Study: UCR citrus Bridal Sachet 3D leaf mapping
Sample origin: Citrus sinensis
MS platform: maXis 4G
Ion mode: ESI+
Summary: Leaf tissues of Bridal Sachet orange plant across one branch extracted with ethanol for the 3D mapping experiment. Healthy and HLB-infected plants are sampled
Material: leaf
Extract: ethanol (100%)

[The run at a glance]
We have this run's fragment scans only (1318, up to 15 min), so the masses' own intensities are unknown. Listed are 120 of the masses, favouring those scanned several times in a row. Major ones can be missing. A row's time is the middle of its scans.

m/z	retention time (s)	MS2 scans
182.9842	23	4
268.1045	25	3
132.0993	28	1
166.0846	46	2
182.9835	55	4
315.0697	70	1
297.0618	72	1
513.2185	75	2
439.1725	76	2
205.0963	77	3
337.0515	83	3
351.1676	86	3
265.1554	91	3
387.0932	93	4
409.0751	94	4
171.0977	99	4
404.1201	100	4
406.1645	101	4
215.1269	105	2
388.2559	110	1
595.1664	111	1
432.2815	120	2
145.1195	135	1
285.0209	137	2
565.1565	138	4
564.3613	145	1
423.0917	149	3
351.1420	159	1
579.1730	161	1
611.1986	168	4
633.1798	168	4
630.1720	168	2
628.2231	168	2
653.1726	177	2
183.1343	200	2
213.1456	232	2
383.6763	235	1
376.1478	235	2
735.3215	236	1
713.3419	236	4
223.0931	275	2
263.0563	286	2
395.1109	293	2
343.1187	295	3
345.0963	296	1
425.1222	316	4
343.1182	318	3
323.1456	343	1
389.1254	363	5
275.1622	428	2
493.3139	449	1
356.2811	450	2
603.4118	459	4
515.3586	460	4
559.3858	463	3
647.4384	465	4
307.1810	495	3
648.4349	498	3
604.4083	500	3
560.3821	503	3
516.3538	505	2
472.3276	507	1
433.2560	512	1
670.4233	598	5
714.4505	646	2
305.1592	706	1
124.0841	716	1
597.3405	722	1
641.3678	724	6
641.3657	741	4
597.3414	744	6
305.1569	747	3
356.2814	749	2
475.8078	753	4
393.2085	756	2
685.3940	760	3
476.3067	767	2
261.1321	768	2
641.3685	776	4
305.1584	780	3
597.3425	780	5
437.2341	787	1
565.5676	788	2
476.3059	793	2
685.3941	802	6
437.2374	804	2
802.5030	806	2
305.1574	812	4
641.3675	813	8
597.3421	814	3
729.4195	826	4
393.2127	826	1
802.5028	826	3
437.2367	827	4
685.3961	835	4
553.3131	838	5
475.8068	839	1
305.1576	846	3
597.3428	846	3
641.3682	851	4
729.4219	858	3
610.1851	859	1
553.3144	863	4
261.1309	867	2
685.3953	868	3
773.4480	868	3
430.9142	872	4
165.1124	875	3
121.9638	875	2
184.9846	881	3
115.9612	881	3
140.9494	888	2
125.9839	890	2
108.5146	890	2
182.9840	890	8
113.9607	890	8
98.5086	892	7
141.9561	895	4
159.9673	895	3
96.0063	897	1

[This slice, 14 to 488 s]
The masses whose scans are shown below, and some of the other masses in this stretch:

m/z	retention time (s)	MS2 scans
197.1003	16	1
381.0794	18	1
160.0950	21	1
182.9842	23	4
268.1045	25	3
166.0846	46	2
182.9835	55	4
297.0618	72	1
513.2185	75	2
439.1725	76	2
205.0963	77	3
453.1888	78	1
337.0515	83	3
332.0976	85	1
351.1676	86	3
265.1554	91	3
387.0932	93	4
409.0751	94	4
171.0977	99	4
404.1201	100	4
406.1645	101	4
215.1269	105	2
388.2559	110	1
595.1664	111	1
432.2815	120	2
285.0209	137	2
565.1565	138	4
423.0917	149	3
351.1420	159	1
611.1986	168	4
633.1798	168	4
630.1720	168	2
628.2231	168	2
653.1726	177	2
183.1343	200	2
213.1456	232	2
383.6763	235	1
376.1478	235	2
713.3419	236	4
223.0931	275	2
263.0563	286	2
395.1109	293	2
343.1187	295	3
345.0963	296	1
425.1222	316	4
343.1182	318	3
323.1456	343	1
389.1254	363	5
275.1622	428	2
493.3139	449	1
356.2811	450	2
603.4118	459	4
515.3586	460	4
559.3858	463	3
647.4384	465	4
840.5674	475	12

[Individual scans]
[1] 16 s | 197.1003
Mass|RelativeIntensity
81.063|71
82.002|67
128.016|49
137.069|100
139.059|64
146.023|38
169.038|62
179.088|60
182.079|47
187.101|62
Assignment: Composition C6H14N4NaO2+; not identified further. This ion alone may not settle the call.

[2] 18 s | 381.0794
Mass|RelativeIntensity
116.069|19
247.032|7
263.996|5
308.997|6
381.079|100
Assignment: Composition C12H22KO11+; not identified further. This ion alone may not settle the call.

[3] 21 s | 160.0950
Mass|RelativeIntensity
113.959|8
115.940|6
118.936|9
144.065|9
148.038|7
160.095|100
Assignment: Ion formula probably C7H14NO3+. This scan alone may not settle the call.

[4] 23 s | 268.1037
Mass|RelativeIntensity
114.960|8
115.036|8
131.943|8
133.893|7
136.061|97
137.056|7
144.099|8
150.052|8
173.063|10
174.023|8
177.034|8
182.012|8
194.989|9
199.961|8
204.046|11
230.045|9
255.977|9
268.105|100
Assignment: Ion C10H14N5O4+, likely [M+H]+ of C10H13N5O4; structure open. This scan alone may not settle the call. Confidence 0.84.
Ranked candidates for C10H13N5O4 [M+H]+: Adenosine, Nc1ncnc2c1ncn2C1OC(CO)C(O)C1O: 19% | something else: 81%
Peak assignments: 268.105 precursor | 150.052 C3H8N3O4+ (loss of C7H6N2) | 137.056 C3H9N2O4+ (loss of C7H5N3)

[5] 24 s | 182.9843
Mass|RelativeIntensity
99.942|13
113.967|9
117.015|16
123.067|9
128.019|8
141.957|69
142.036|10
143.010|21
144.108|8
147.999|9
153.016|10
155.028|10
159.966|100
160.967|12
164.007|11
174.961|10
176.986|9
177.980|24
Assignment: Likely inorganic or metal-containing ion. This scan alone may not settle the call. Confidence 0.78.

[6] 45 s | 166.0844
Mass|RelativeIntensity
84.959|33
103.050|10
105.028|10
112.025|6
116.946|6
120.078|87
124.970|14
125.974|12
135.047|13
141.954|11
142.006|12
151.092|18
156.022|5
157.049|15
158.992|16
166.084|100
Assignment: Ion formula probably C9H12NO2+. This scan alone may not settle the call.

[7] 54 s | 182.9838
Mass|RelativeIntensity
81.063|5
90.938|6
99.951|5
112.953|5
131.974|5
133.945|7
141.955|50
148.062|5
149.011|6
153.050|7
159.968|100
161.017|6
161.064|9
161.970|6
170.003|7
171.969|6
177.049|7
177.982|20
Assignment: Likely inorganic or metal-containing ion. This scan alone may not settle the call. Confidence 0.78.

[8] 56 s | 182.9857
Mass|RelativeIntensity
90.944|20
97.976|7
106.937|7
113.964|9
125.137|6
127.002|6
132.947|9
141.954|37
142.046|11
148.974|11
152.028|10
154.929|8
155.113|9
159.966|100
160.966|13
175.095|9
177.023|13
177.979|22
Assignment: Likely inorganic or metal-containing ion. This scan alone may not settle the call. Confidence 0.78.

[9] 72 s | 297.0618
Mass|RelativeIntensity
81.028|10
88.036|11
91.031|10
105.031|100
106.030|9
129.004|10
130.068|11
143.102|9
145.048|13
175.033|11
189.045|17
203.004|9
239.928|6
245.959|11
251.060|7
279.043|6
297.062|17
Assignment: Ion formula probably C13H13O8+. This scan alone may not settle the call. Much of the strong signal is not assigned to this ion.

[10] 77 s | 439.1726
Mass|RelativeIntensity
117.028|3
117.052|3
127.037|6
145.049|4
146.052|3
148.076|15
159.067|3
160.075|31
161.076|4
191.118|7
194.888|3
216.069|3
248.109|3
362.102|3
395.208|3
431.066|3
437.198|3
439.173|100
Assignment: Ion C20H27N2O9+, likely [M+H]+ of C20H26N2O9; structure open. This scan alone may not settle the call. Confidence 0.93.
Ranked candidates for C20H26N2O9 [M+H]+: CNCCc1c[nH]c2ccc(OC3OC(COC(=O)CC(=O)O)C(O)C(O)C3O)cc12 (in silico): 16% | something else: 84%
Peak assignments: 439.173 precursor | 216.069 C5H14NO8+ | 191.118 C11H15N2O+ | 160.075 C10H10NO+ | 148.076 C9H10NO+ | 145.049 C6H9O4+ | 117.028 C3H5N2O3+

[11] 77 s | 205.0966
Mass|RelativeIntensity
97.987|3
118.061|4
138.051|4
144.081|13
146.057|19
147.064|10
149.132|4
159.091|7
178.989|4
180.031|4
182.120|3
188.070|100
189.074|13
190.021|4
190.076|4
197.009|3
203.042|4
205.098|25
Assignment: Likely Tryptophan, NC(Cc1c[nH]c2ccccc12)C(=O)O (C11H12N2O2, [M+H]+). Confidence 0.72. Class: Indoles and derivatives. This scan alone may not settle the call.
Ranked candidates for C11H12N2O2 [M+H]+: Tryptophan, NC(Cc1c[nH]c2ccccc12)C(=O)O: 72% | something else: 28%
Peak assignments: 205.098 precursor | 188.070 C11H10NO2+ (loss of NH3) | 159.091 C10H11N2+ tryptophan immonium | 144.081 C10H10N+ (loss of CH3NO2)

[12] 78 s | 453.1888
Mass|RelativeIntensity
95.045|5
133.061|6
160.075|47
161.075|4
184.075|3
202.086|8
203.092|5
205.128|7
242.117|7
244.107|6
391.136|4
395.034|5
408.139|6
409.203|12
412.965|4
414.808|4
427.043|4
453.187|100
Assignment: Ion C21H29N2O9+, likely [M+H]+ of C21H28N2O9; structure open. This scan alone may not settle the call. Confidence 0.91.
Peak assignments: 453.187 precursor | 391.136 C20H23O8+ (loss of CH6N2O) | 242.117 C15H16NO2+ | 203.092 C9H15O5+ | 202.086 C12H12NO2+ | 184.075 C12H10NO+ | 160.075 C10H10NO+ | 133.061 C4H9N2O3+

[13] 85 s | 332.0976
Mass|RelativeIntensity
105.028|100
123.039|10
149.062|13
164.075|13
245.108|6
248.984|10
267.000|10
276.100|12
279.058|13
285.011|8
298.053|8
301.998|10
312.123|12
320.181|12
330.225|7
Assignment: Composition C13H18NO9+; not identified further. This scan alone may not settle the call. Much of the strong signal is not assigned to this ion.

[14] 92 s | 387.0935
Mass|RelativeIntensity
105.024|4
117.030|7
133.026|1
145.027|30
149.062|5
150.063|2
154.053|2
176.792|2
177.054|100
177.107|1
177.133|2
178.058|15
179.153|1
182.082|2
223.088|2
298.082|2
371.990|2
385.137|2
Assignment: Ion C16H19O11+, likely [M+H]+ of C16H18O11; structure open. This scan alone may not settle the call. Confidence 0.92.
Ranked candidates for C16H18O11 [M+H]+: O-Feruloylgalactaric acid, COc1cc(C=CC(=O)OC(C(=O)O)C(O)C(O)C(O)C(=O)O)ccc1O: 26% | something else: 74%
Peak assignments: 177.054 C10H9O3+ | 145.027 C9H5O2+

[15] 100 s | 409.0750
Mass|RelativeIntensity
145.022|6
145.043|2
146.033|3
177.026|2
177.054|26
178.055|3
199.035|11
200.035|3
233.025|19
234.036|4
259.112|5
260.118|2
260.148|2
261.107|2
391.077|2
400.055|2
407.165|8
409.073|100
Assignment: Comes out with scan 14, and together they fit one molecule, C16H18O11, as [M+H]+ there and [M+Na]+ here. That would make the ion C16H18NaO11+.
Ranked candidates for C16H18O11 [M+Na]+: O-Feruloylgalactaric acid, COc1cc(C=CC(=O)OC(C(=O)O)C(O)C(O)C(O)C(=O)O)ccc1O: 16% | something else: 84%
Peak assignments: 409.073 precursor | 233.025 C6H10NaO8+ (loss of C10H8O3) | 199.035 C10H8NaO3+ | 177.054 C10H9O3+

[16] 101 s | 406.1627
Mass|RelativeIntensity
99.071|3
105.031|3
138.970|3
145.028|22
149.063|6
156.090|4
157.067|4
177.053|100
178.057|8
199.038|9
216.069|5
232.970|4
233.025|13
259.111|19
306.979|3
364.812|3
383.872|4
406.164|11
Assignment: Ion formula probably C24H24NO5+. This scan alone may not settle the call. Confidence 0.82.
Peak assignments: 406.164 precursor | 259.111 C19H15O+ (loss of C5H9NO4) | 199.038 C12H7O3+ | 177.053 C10H9O3+ | 145.028 C9H5O2+

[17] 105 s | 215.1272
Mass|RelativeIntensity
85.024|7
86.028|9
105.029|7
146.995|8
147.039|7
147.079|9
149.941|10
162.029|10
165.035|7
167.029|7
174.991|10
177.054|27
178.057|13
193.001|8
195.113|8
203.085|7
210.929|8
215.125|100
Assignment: Ion formula probably C9H20NaO4+. This ion alone may not settle the call.

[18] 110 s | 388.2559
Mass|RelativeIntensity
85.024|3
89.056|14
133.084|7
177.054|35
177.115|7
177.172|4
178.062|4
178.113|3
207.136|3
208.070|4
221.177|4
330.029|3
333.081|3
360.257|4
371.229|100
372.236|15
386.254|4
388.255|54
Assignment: Likely Octaethylene glycol, OCCOCCOCCOCCOCCOCCOCCOCCO (C16H34O9, [M+NH4]+). Confidence 0.85. Class: Organooxygen compounds. This scan alone may not settle the call.
Ranked candidates for C16H34O9 [M+NH4]+: Octaethylene glycol, OCCOCCOCCOCCOCCOCCOCCOCCO: 85% | something else: 15%
Peak assignments: 388.255 precursor | 371.229 C16H35O9+ (loss of NH3) | 177.054 C10H9O3+

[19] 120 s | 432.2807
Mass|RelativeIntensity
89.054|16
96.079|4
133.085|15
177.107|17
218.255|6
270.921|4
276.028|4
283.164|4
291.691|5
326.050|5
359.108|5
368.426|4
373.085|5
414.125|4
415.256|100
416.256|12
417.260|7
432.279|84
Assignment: Ion formula probably C18H42NO10+. This ion alone may not settle the call. Confidence 0.80.
Peak assignments: 432.279 precursor | 415.256 C18H39O10+ (loss of NH3)

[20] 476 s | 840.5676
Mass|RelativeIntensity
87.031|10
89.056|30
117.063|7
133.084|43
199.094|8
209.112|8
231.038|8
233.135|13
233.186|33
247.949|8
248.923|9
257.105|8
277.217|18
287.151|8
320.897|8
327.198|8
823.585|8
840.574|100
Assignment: Composition C42H82NO15+; not identified further. This scan alone may not settle the call.

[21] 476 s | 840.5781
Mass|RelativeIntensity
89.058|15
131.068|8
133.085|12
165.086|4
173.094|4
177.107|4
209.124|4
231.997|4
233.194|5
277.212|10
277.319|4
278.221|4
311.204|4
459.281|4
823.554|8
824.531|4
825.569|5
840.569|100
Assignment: Neutral losses: NH3 to 823.554. Low-mass fragments fit 89.058 C4H9O2+. Often a marker: 89.058 (polyethylene glycol unit); isomers are possible.

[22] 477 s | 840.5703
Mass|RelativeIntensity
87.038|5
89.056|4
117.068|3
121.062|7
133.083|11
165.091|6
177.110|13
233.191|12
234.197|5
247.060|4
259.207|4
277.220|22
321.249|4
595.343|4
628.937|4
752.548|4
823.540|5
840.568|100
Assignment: Ion formula probably C42H82NO15+. This spectrum alone may not be enough to confirm it.

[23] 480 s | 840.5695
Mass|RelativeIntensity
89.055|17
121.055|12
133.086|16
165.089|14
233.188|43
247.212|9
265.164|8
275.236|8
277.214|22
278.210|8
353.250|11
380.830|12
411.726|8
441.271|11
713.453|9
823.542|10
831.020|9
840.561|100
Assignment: Ion formula probably C42H82NO15+. This spectrum alone may not be enough to confirm it. Confidence 0.65.
Peak assignments: 840.561 precursor | 823.542 C42H79O15+ (loss of NH3) | 353.250 C17H37O7+ | 278.210 C17H28NO2+ | 277.214 C18H29O2+ | 275.236 C19H31O+ | 265.164 C12H25O6+ | 165.089 C10H13O2+

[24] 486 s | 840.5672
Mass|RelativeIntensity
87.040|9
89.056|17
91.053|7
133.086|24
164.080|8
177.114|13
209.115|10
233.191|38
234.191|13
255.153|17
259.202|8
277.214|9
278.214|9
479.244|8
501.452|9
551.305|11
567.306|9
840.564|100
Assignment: Ion formula probably C42H82NO15+. This spectrum alone may not be enough to confirm it.

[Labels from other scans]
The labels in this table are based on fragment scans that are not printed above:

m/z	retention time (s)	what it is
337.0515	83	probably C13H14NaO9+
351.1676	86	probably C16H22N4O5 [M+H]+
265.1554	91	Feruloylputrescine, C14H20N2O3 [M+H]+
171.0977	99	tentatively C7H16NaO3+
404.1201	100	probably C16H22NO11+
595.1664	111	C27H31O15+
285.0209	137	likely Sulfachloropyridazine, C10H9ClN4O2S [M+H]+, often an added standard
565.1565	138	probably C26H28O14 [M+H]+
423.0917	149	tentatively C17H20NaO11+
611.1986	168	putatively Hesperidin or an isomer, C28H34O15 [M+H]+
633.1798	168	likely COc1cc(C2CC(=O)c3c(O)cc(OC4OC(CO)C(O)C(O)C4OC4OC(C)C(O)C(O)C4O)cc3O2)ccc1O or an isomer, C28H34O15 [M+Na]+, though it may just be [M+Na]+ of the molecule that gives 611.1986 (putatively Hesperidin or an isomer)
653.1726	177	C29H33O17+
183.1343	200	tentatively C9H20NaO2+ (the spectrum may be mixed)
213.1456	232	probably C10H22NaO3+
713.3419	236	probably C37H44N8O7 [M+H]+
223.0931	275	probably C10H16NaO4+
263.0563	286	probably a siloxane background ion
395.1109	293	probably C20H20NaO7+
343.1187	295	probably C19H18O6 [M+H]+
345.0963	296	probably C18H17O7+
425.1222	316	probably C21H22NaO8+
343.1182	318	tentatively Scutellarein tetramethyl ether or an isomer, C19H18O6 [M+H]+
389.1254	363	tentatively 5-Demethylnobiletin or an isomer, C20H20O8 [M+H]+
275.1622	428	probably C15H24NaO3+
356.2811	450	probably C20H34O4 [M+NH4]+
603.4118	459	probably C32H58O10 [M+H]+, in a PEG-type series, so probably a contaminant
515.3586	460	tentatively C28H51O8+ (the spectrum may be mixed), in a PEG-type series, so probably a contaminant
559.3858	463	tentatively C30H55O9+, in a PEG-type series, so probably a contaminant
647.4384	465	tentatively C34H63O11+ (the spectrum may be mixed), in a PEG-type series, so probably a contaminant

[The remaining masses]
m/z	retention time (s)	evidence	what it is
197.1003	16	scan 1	probably C6H14N4NaO2+
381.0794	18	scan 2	probably C12H22KO11+
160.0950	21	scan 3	tentatively C7H14NO3+
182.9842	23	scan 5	probably an inorganic or metal-containing ion
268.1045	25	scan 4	probably C10H13N5O4 [M+H]+
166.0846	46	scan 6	tentatively C9H12NO2+
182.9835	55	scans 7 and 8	probably an inorganic or metal-containing ion
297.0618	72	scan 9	tentatively C13H13O8+ (the spectrum may be mixed)
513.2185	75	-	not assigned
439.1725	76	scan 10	probably C20H26N2O9 [M+H]+
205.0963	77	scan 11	likely Tryptophan, C11H12N2O2 [M+H]+
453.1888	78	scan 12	probably C21H28N2O9 [M+H]+
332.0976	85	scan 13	probably C13H18NO9+ (the spectrum may be mixed)
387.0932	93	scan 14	probably C16H18O11 [M+H]+
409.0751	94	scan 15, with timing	probably [M+Na]+ of the molecule that gives 387.0932 (C16H18O11)
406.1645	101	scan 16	tentatively C24H24NO5+
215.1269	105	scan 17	tentatively C9H20NaO4+
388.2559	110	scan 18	likely Octaethylene glycol, C16H34O9 [M+NH4]+, usually a lab contaminant
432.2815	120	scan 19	tentatively C18H42NO10+
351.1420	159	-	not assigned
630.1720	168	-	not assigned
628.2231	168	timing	probably [M+NH4]+ of the molecule that gives 611.1986 (putatively Hesperidin or an isomer)
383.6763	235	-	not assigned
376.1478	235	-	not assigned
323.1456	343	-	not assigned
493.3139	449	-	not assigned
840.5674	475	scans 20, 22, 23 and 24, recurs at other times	probably C42H82NO15+ (perhaps background, or a peak's tail)

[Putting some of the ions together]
- At 93 s, 2 masses probably come from one molecule, C16H18O11: 387.0932 [M+H]+ and 409.0751 [M+Na]+.
- At 168 s, 2 masses probably come from one molecule, putatively Hesperidin or an isomer (C28H34O15): 611.1986 [M+H]+ and 628.2231 [M+NH4]+.